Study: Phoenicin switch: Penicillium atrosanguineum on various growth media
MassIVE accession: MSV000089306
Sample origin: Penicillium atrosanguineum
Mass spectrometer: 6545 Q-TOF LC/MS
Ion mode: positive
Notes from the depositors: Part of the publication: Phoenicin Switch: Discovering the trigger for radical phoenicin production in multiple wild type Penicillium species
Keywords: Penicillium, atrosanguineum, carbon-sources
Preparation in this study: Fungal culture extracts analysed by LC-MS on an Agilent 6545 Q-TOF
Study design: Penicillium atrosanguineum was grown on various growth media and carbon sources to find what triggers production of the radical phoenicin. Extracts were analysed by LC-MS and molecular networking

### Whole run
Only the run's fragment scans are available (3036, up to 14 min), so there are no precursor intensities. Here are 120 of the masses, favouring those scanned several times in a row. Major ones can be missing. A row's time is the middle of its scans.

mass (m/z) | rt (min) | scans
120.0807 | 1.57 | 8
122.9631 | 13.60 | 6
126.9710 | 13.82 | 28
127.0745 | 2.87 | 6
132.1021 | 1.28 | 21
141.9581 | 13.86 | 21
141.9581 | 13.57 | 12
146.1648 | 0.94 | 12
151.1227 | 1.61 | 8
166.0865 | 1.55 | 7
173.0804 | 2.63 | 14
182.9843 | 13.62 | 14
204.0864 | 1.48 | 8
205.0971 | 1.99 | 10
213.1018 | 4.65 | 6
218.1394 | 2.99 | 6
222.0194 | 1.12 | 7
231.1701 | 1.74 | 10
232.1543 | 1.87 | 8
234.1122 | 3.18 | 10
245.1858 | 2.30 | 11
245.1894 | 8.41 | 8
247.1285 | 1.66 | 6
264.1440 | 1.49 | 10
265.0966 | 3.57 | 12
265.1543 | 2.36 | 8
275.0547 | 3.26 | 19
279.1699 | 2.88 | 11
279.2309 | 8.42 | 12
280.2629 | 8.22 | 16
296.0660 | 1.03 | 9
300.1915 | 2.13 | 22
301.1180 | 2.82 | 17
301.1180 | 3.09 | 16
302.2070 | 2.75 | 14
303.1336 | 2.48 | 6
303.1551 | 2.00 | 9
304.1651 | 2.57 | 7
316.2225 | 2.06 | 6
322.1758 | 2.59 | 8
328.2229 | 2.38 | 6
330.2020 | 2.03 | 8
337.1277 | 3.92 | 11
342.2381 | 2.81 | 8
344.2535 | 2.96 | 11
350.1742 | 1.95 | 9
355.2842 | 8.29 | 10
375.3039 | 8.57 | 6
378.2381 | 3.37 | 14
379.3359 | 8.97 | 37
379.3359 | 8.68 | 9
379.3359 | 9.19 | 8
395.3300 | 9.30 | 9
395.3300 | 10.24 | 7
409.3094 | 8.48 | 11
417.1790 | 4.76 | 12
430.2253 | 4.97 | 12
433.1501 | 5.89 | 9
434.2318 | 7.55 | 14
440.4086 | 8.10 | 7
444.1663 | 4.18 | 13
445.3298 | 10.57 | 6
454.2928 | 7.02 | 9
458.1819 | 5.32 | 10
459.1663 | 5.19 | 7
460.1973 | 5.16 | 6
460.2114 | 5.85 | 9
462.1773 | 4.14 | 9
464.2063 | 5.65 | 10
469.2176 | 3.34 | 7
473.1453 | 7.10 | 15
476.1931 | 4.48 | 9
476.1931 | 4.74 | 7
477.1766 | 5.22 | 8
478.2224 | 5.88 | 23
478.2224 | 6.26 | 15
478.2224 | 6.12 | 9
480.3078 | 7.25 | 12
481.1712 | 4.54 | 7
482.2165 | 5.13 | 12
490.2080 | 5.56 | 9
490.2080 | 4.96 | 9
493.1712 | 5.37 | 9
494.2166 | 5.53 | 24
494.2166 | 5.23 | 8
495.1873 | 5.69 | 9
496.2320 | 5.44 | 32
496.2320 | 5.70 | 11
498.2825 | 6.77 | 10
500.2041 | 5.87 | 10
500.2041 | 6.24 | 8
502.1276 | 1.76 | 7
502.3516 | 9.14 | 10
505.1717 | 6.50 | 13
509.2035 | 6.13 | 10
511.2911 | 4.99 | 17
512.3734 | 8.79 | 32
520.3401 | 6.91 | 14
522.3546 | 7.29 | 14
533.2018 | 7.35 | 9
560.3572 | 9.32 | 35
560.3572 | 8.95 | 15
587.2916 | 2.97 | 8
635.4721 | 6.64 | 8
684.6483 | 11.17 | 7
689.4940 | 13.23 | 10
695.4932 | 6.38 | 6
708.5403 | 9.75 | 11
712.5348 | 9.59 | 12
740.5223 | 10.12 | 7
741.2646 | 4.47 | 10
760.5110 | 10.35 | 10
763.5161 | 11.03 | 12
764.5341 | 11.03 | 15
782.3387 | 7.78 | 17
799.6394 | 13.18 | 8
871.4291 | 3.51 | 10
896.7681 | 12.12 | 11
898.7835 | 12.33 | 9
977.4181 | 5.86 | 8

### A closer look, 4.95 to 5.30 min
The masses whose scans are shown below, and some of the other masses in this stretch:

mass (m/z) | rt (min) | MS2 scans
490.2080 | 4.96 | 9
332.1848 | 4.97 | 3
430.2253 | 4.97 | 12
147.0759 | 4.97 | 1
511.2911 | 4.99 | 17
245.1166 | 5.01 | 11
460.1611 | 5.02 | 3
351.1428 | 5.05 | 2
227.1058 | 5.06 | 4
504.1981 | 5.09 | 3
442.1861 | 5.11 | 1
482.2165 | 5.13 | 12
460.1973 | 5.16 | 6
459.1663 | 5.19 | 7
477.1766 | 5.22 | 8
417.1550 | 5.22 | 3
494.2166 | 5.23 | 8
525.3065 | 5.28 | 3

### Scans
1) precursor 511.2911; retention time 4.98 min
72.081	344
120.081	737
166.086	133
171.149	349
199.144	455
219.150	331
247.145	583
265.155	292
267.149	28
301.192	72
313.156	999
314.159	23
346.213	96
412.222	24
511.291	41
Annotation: C28H39N4O5+; most likely C28H38N4O5 as [M+H]+. No structure assigned. (p = 1.00). Class: Polypeptides.
Assigned peaks: 72.081 C4H10N+; 120.081 C8H10N+; 166.086 C9H12NO2+; 171.149 C9H19N2O+; 199.144 C10H19N2O2+; 219.150 C13H19N2O+; 247.145 C14H19N2O2+; 265.155 C14H21N2O3+; 301.192 C18H25N2O2+; 313.156 C18H21N2O3+; 346.213 C19H28N3O3+; 511.291 precursor
Candidates for C28H38N4O5 [M+H]+, with the chance of each: 0.20 CC(C)C(N)C(=O)NC(C(=O)NC(Cc1ccccc1)C(=O)NC(Cc1ccccc1)C(=O)O)C(C)C (in silico); 0.03 Bilaid A, CC(C)C(NC(=O)C(N)Cc1ccccc1)C(=O)NC(C(=O)NC(Cc1ccccc1)C(=O)O)C(C)C; 0.77 none of these

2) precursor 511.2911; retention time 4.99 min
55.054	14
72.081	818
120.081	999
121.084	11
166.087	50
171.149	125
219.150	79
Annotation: Ion formula C28H39N4O5+; adduct and structure open. (p = 1.00). Class: Polypeptides.
Assigned peaks: 72.081 C4H10N+; 120.081 C8H10N+; 166.087 C9H12NO2+; 171.149 C9H19N2O+; 219.150 C13H19N2O+

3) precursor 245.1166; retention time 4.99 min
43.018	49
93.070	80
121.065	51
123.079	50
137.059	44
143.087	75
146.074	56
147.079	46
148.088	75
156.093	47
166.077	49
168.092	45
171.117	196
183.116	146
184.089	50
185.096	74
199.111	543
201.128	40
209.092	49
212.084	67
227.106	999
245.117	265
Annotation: Ion formula C15H17O3+; adduct and structure open. (p = 1.00).
Assigned peaks: 43.018 C2H3O+; 93.070 C7H9+; 121.065 C8H9O+; 123.079 C8H11O+; 137.059 C8H9O2+; 171.117 C13H15+ (loss of C2H2O3); 183.116 C14H15+ (loss of CH2O3); 185.096 C13H13O+ (loss of C2H4O2); 199.111 C14H15O+ (loss of CH2O2); 227.106 C15H15O2+ (loss of H2O); 245.117 precursor

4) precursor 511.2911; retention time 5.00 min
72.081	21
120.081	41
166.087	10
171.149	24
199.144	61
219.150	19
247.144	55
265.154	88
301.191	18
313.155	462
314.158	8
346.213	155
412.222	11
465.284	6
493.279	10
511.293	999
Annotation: C28H39N4O5+; most likely C28H38N4O5 as [M+H]+. No structure assigned. (p = 0.98). Class: Polypeptides.
Assigned peaks: 72.081 C4H10N+; 120.081 C8H10N+; 171.149 C9H19N2O+; 199.144 C10H19N2O2+; 219.150 C13H19N2O+; 247.144 C14H19N2O2+; 265.154 C14H21N2O3+; 313.155 C18H21N2O3+; 346.213 C19H28N3O3+; 511.293 precursor
Candidates for C28H38N4O5 [M+H]+, with the chance of each: 0.20 CC(C)C(N)C(=O)NC(C(=O)NC(Cc1ccccc1)C(=O)NC(Cc1ccccc1)C(=O)O)C(C)C (in silico); 0.03 Bilaid A, CC(C)C(NC(=O)C(N)Cc1ccccc1)C(=O)NC(C(=O)NC(Cc1ccccc1)C(=O)O)C(C)C; 0.77 none of these

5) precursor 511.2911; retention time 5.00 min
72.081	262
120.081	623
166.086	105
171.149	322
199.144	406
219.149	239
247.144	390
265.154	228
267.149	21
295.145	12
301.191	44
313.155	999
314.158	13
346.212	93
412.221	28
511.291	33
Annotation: C28H39N4O5+; most likely C28H38N4O5 as [M+H]+. No structure assigned. (p = 1.00). Class: Polypeptides.
Assigned peaks: 72.081 C4H10N+; 120.081 C8H10N+; 166.086 C9H12NO2+; 171.149 C9H19N2O+; 199.144 C10H19N2O2+; 219.149 C13H19N2O+; 247.144 C14H19N2O2+; 265.154 C14H21N2O3+; 301.191 C18H25N2O2+; 313.155 C18H21N2O3+; 346.212 C19H28N3O3+; 511.291 precursor
Candidates for C28H38N4O5 [M+H]+, with the chance of each: 0.20 CC(C)C(N)C(=O)NC(C(=O)NC(Cc1ccccc1)C(=O)NC(Cc1ccccc1)C(=O)O)C(C)C (in silico); 0.03 Bilaid A, CC(C)C(NC(=O)C(N)Cc1ccccc1)C(=O)NC(C(=O)NC(Cc1ccccc1)C(=O)O)C(C)C; 0.77 none of these

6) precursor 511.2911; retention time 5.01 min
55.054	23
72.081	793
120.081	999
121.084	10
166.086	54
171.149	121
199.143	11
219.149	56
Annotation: Ion formula C28H39N4O5+; adduct and structure open. (p = 1.00). Class: Polypeptides.
Assigned peaks: 72.081 C4H10N+; 120.081 C8H10N+; 166.086 C9H12NO2+; 171.149 C9H19N2O+; 219.149 C13H19N2O+

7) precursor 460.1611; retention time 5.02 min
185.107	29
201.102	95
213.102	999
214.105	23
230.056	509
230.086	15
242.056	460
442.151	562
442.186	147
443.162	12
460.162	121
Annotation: C24H22N5O5+; most likely C24H21N5O5 as [M+H]+. No structure assigned. (p = 0.72).
Assigned peaks: 201.102 C12H13N2O+; 213.102 C13H13N2O+; 230.056 C11H8N3O3+; 242.056 C12H8N3O3+; 442.151 C24H20N5O4+ (loss of H2O); 460.162 precursor

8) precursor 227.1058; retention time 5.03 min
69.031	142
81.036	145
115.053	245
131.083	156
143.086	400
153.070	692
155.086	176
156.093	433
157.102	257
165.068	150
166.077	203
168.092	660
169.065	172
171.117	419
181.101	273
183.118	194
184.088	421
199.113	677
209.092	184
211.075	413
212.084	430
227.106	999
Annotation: Ion formula C15H15O2+; adduct and structure open. May be an in-source fragment. (p = 1.00).
Assigned peaks: 115.053 C9H7+; 143.086 C11H11+ (loss of C4H4O2); 153.070 C12H9+ (loss of C3H6O2); 155.086 C12H11+ (loss of C3H4O2); 156.093 C12H12+•; 166.077 C13H10+•; 168.092 C13H12+•; 169.065 C12H9O+ (loss of C3H6O); 171.117 C13H15+ (loss of C2O2); 181.101 C14H13+ (loss of CH2O2); 184.088 C13H12O+•; 211.075 C14H11O2+ (loss of CH4); 227.106 precursor

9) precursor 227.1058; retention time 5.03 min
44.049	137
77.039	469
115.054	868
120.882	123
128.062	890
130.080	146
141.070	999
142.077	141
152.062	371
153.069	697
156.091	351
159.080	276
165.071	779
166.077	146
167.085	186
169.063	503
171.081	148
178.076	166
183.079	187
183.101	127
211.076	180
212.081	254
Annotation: Ion formula C15H15O2+; adduct and structure open. May be an in-source fragment. (p = 0.99).
Assigned peaks: 77.039 C6H5+; 115.054 C9H7+; 128.062 C10H8+•; 141.070 C11H9+ (loss of C4H6O2); 152.062 C12H8+•; 153.069 C12H9+ (loss of C3H6O2); 159.080 C11H11O+ (loss of C4H4O); 166.077 C13H10+•; 167.085 C13H11+ (loss of C2H4O2); 171.081 C12H11O+ (loss of C3H4O); 183.079 C13H11O+ (loss of C2H4O); 211.076 C14H11O2+ (loss of CH4)

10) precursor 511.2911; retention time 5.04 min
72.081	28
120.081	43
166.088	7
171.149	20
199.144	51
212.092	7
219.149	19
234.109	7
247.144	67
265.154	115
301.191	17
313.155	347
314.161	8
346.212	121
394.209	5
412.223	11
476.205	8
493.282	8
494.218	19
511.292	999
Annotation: C28H39N4O5+; most likely C28H38N4O5 as [M+H]+. No structure assigned. (p = 0.98). Class: Polypeptides.
Assigned peaks: 72.081 C4H10N+; 120.081 C8H10N+; 171.149 C9H19N2O+; 199.144 C10H19N2O2+; 219.149 C13H19N2O+; 247.144 C14H19N2O2+; 265.154 C14H21N2O3+; 301.191 C18H25N2O2+; 313.155 C18H21N2O3+; 346.212 C19H28N3O3+; 511.292 precursor
Candidates for C28H38N4O5 [M+H]+, with the chance of each: 0.20 CC(C)C(N)C(=O)NC(C(=O)NC(Cc1ccccc1)C(=O)NC(Cc1ccccc1)C(=O)O)C(C)C (in silico); 0.03 Bilaid A, CC(C)C(NC(=O)C(N)Cc1ccccc1)C(=O)NC(C(=O)NC(Cc1ccccc1)C(=O)O)C(C)C; 0.77 none of these

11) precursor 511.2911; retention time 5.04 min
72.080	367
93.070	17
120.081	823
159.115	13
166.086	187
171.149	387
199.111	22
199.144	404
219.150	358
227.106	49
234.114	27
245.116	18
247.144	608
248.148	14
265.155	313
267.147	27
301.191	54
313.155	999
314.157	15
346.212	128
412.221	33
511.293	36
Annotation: C28H39N4O5+; most likely C28H38N4O5 as [M+H]+. No structure assigned. (p = 1.00). Class: Polypeptides.
Assigned peaks: 72.080 C4H10N+; 120.081 C8H10N+; 166.086 C9H12NO2+; 171.149 C9H19N2O+; 199.144 C10H19N2O2+; 219.150 C13H19N2O+; 227.106 C15H15O2+; 247.144 C14H19N2O2+; 265.155 C14H21N2O3+; 301.191 C18H25N2O2+; 313.155 C18H21N2O3+; 346.212 C19H28N3O3+; 511.293 precursor
Candidates for C28H38N4O5 [M+H]+, with the chance of each: 0.20 CC(C)C(N)C(=O)NC(C(=O)NC(Cc1ccccc1)C(=O)NC(Cc1ccccc1)C(=O)O)C(C)C (in silico); 0.03 Bilaid A, CC(C)C(NC(=O)C(N)Cc1ccccc1)C(=O)NC(C(=O)NC(Cc1ccccc1)C(=O)O)C(C)C; 0.77 none of these

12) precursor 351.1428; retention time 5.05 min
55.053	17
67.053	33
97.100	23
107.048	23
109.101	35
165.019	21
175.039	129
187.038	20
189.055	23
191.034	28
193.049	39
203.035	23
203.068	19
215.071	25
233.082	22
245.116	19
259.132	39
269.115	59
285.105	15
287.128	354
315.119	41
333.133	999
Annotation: C18H23O7+ fits the precursor's mass; [M+H]+ of C18H22O7. Structure not assigned.
Assigned peaks: 175.039 C10H7O3+; 287.128 C17H19O4+ (loss of CH2O2 + H2O); 333.133 C18H21O6+ (loss of H2O)

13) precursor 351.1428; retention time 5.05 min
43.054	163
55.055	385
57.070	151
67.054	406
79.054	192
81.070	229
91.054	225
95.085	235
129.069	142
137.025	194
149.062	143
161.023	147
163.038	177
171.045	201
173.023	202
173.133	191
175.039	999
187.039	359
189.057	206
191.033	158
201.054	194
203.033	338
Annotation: Best ion formula, uncertain: C18H23O7+. (p = 0.53).
Assigned peaks: 43.054 C3H7+; 55.055 C4H7+; 57.070 C4H9+; 67.054 C5H7+; 79.054 C6H7+; 81.070 C6H9+; 91.054 C7H7+; 95.085 C7H11+; 161.023 C9H5O3+; 163.038 C9H7O3+; 173.133 C13H17+; 175.039 C10H7O3+; 187.039 C11H7O3+; 191.033 C10H7O4+; 201.054 C12H9O3+; 203.033 C11H7O4+

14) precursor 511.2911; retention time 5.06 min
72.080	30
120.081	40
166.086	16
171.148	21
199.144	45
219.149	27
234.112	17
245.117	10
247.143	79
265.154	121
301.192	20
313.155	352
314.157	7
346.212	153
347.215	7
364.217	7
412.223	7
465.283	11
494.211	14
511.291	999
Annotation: C28H39N4O5+; most likely C28H38N4O5 as [M+H]+. No structure assigned. (p = 0.98). Class: Polypeptides.
Assigned peaks: 72.080 C4H10N+; 120.081 C8H10N+; 166.086 C9H12NO2+; 171.148 C9H19N2O+; 199.144 C10H19N2O2+; 219.149 C13H19N2O+; 234.112 C13H16NO3+; 247.143 C14H19N2O2+; 265.154 C14H21N2O3+; 301.192 C18H25N2O2+; 313.155 C18H21N2O3+; 346.212 C19H28N3O3+; 511.291 precursor
Candidates for C28H38N4O5 [M+H]+, with the chance of each: 0.20 CC(C)C(N)C(=O)NC(C(=O)NC(Cc1ccccc1)C(=O)NC(Cc1ccccc1)C(=O)O)C(C)C (in silico); 0.03 Bilaid A, CC(C)C(NC(=O)C(N)Cc1ccccc1)C(=O)NC(C(=O)NC(Cc1ccccc1)C(=O)O)C(C)C; 0.77 none of these

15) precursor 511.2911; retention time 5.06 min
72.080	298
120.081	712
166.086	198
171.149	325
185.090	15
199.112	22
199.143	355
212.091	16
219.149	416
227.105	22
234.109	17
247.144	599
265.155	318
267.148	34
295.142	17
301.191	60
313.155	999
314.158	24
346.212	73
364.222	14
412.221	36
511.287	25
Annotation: C28H39N4O5+; most likely C28H38N4O5 as [M+H]+. No structure assigned. (p = 1.00). Class: Polypeptides.
Assigned peaks: 72.080 C4H10N+; 120.081 C8H10N+; 166.086 C9H12NO2+; 171.149 C9H19N2O+; 199.143 C10H19N2O2+; 219.149 C13H19N2O+; 247.144 C14H19N2O2+; 265.155 C14H21N2O3+; 301.191 C18H25N2O2+; 313.155 C18H21N2O3+; 346.212 C19H28N3O3+; 511.287 precursor
Candidates for C28H38N4O5 [M+H]+, with the chance of each: 0.20 CC(C)C(N)C(=O)NC(C(=O)NC(Cc1ccccc1)C(=O)NC(Cc1ccccc1)C(=O)O)C(C)C (in silico); 0.03 Bilaid A, CC(C)C(NC(=O)C(N)Cc1ccccc1)C(=O)NC(C(=O)NC(Cc1ccccc1)C(=O)O)C(C)C; 0.77 none of these

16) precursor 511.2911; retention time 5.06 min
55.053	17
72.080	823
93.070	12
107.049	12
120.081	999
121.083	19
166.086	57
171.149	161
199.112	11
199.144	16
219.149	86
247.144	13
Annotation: Ion formula C28H39N4O5+; adduct and structure open. (p = 1.00). Class: Polypeptides.
Assigned peaks: 72.080 C4H10N+; 120.081 C8H10N+; 166.086 C9H12NO2+; 171.149 C9H19N2O+; 219.149 C13H19N2O+

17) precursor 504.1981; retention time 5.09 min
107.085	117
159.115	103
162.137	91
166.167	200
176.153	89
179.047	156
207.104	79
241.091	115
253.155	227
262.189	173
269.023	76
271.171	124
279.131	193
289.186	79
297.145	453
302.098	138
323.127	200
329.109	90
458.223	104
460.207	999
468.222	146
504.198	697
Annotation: C27H31NNaO7+; most likely C27H31NO7 as [M+Na]+. No structure assigned. A better scan would help confirm this. (p = 0.75).
Assigned peaks: 107.085 C8H11+; 179.047 C11H8NaO+; 253.155 C16H22NaO+; 297.145 C17H22NaO3+; 323.127 C20H19O4+; 460.207 C26H31NNaO5+ (loss of CO2); 504.198 precursor

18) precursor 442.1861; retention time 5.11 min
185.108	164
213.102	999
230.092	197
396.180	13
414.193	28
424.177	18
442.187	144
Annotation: Ion formula C25H24N5O3+; adduct and structure open. (p = 1.00). Class: Diazanaphthalenes.
Assigned peaks: 185.108 C12H13N2+; 213.102 C13H13N2O+; 230.092 C12H12N3O2+; 442.187 precursor

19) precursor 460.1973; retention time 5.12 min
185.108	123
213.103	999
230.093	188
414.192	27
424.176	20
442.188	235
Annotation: C25H26N5O4+; most likely C25H25N5O4 as [M+H]+. No structure assigned. (p = 0.86). Class: Diazanaphthalenes.
Assigned peaks: 185.108 C12H13N2+; 213.103 C13H13N2O+; 230.093 C12H12N3O2+; 442.188 C25H24N5O3+ (loss of H2O)
Candidates for C25H25N5O4 [M+H]+, with the chance of each: 0.38 CC1NC(=O)C(CC2(O)c3ccccc3N3C(=O)C(C)(C)NC32)n2c1nc1ccccc1c2=O; 0.13 CCC1NC2N(C1=O)c1ccccc1C2(O)CC1C(=O)NC(C)c2nc3ccccc3c(=O)n21 (in silico); 0.49 none of these

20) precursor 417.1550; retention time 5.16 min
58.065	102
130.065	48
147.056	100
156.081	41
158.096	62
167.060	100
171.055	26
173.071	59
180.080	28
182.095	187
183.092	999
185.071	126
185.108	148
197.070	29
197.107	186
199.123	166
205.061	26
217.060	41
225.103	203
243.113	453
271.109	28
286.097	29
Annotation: Ion formula C23H21N4O4+; adduct and structure open. (p = 1.00).
Assigned peaks: 58.065 C3H8N+; 130.065 C9H8N+; 156.081 C11H10N+; 158.096 C11H12N+; 167.060 C11H7N2+; 173.071 C10H9N2O+; 182.095 C13H12N+; 183.092 C12H11N2+; 185.071 C11H9N2O+; 185.108 C12H13N2+; 197.107 C13H13N2+; 199.123 C13H15N2+; 217.060 C11H9N2O3+; 225.103 C14H13N2O+; 243.113 C14H15N2O2+

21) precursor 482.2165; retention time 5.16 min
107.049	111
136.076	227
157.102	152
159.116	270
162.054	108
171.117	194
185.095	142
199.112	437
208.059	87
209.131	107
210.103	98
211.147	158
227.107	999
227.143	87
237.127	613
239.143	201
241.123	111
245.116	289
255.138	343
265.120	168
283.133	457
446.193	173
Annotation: Appears at about the same time as scan 17, and together they fit one molecule, C27H31NO7, as [M+Na]+ there and [M+H]+ here. So this ion is probably C27H32NO7+.
Assigned peaks: 107.049 C7H7O+; 136.076 C8H10NO+; 157.102 C12H13+; 159.116 C12H15+; 162.054 C9H8NO2+; 171.117 C13H15+; 185.095 C13H13O+; 199.112 C14H15O+; 227.107 C15H15O2+; 227.143 C16H19O+; 237.127 C17H17O+; 239.143 C17H19O+; 241.123 C16H17O2+; 245.116 C15H17O3+; 255.138 C17H19O2+; 283.133 C18H19O3+

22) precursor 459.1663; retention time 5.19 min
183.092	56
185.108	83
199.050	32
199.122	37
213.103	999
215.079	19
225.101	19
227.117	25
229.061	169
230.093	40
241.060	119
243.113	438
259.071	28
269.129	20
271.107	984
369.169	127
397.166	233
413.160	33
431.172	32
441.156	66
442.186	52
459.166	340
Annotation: Ion formula C25H23N4O5+; adduct and structure open. (p = 0.99). Class: Carboxylic acids and derivatives.
Assigned peaks: 183.092 C12H11N2+; 185.108 C12H13N2+; 213.103 C13H13N2O+; 229.061 C12H9N2O3+; 241.060 C13H9N2O3+; 243.113 C14H15N2O2+; 271.107 C15H15N2O3+; 369.169 C23H21N4O+ (loss of C2H2O4); 397.166 C24H21N4O2+ (loss of CH2O3); 441.156 C25H21N4O4+ (loss of H2O); 459.166 precursor
Candidates, with the chance of each: 0.09 CC(=O)c1nc2ccccc2c(=O)n1C1CC2(OC1=O)c1ccccc1N1C(=O)C(C)(C)NC12 as [M+H]+; 0.04 CC(=O)c1nc2ccccc2c(=O)n1C(CC1(O)c2ccccc2N2C(=O)C(C)(C)NC21)C(=O)O as [M+H-H2O]+; 0.87 none of these

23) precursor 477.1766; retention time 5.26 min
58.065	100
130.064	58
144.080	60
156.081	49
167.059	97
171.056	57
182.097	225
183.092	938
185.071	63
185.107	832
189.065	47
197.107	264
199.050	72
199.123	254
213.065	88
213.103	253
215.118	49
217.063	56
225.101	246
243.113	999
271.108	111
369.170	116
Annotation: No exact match. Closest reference: Tryptoquivaline Q, CC1(C)NC2N(C1=O)c1ccccc1C2(O)CC(C(=O)O)n1cnc2ccccc2c1=O ([M+H]+ 435.1663), shifted by +42.0106 (+C2H2O). So [M+H]+ of C25H24N4O6. Treat the relationship as a lead only.
Assigned peaks: 130.064 C9H8N+; 144.080 C10H10N+; 156.081 C11H10N+; 171.056 C10H7N2O+; 182.097 C13H12N+; 183.092 C12H11N2+; 185.071 C11H9N2O+; 185.107 C12H13N2+; 189.065 C10H9N2O2+; 197.107 C13H13N2+; 199.123 C13H15N2+; 213.065 C12H9N2O2+; 243.113 C14H15N2O2+; 271.108 C15H15N2O3+

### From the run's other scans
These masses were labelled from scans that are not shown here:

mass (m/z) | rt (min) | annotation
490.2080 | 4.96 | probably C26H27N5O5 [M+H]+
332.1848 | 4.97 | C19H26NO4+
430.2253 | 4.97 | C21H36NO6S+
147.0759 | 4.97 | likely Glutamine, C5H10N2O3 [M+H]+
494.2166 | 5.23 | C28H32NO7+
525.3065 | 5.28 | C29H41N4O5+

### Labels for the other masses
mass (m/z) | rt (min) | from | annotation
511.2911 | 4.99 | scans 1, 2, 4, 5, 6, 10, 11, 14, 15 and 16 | probably C28H38N4O5 [M+H]+
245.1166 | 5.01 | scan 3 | C15H17O3+
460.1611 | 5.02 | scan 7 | probably C24H21N5O5 [M+H]+
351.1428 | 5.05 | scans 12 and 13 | probably C18H22O7 [M+H]+
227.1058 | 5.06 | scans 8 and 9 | C15H15O2+
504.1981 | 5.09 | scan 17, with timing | probably [M+Na]+ of the molecule that gives 482.2165 (C27H31NO7)
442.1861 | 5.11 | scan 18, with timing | probably [M+H-H2O]+ of the molecule that gives 460.1973 (C25H25N5O4)
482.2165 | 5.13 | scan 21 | probably C27H31NO7 [M+H]+
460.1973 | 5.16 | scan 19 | probably C25H25N5O4 [M+H]+
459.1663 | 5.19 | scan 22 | C25H23N4O5+
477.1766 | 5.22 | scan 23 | probably C25H24N4O6 [M+H]+
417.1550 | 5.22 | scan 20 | C23H21N4O4+

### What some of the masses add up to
- At 5.13 min, 2 masses probably come from one molecule, C27H31NO7: 482.2165 [M+H]+ and 504.1981 [M+Na]+.
- At 5.16 min, 2 masses probably come from one molecule, C25H25N5O4: 460.1973 [M+H]+ and 442.1861 [M+H-H2O]+.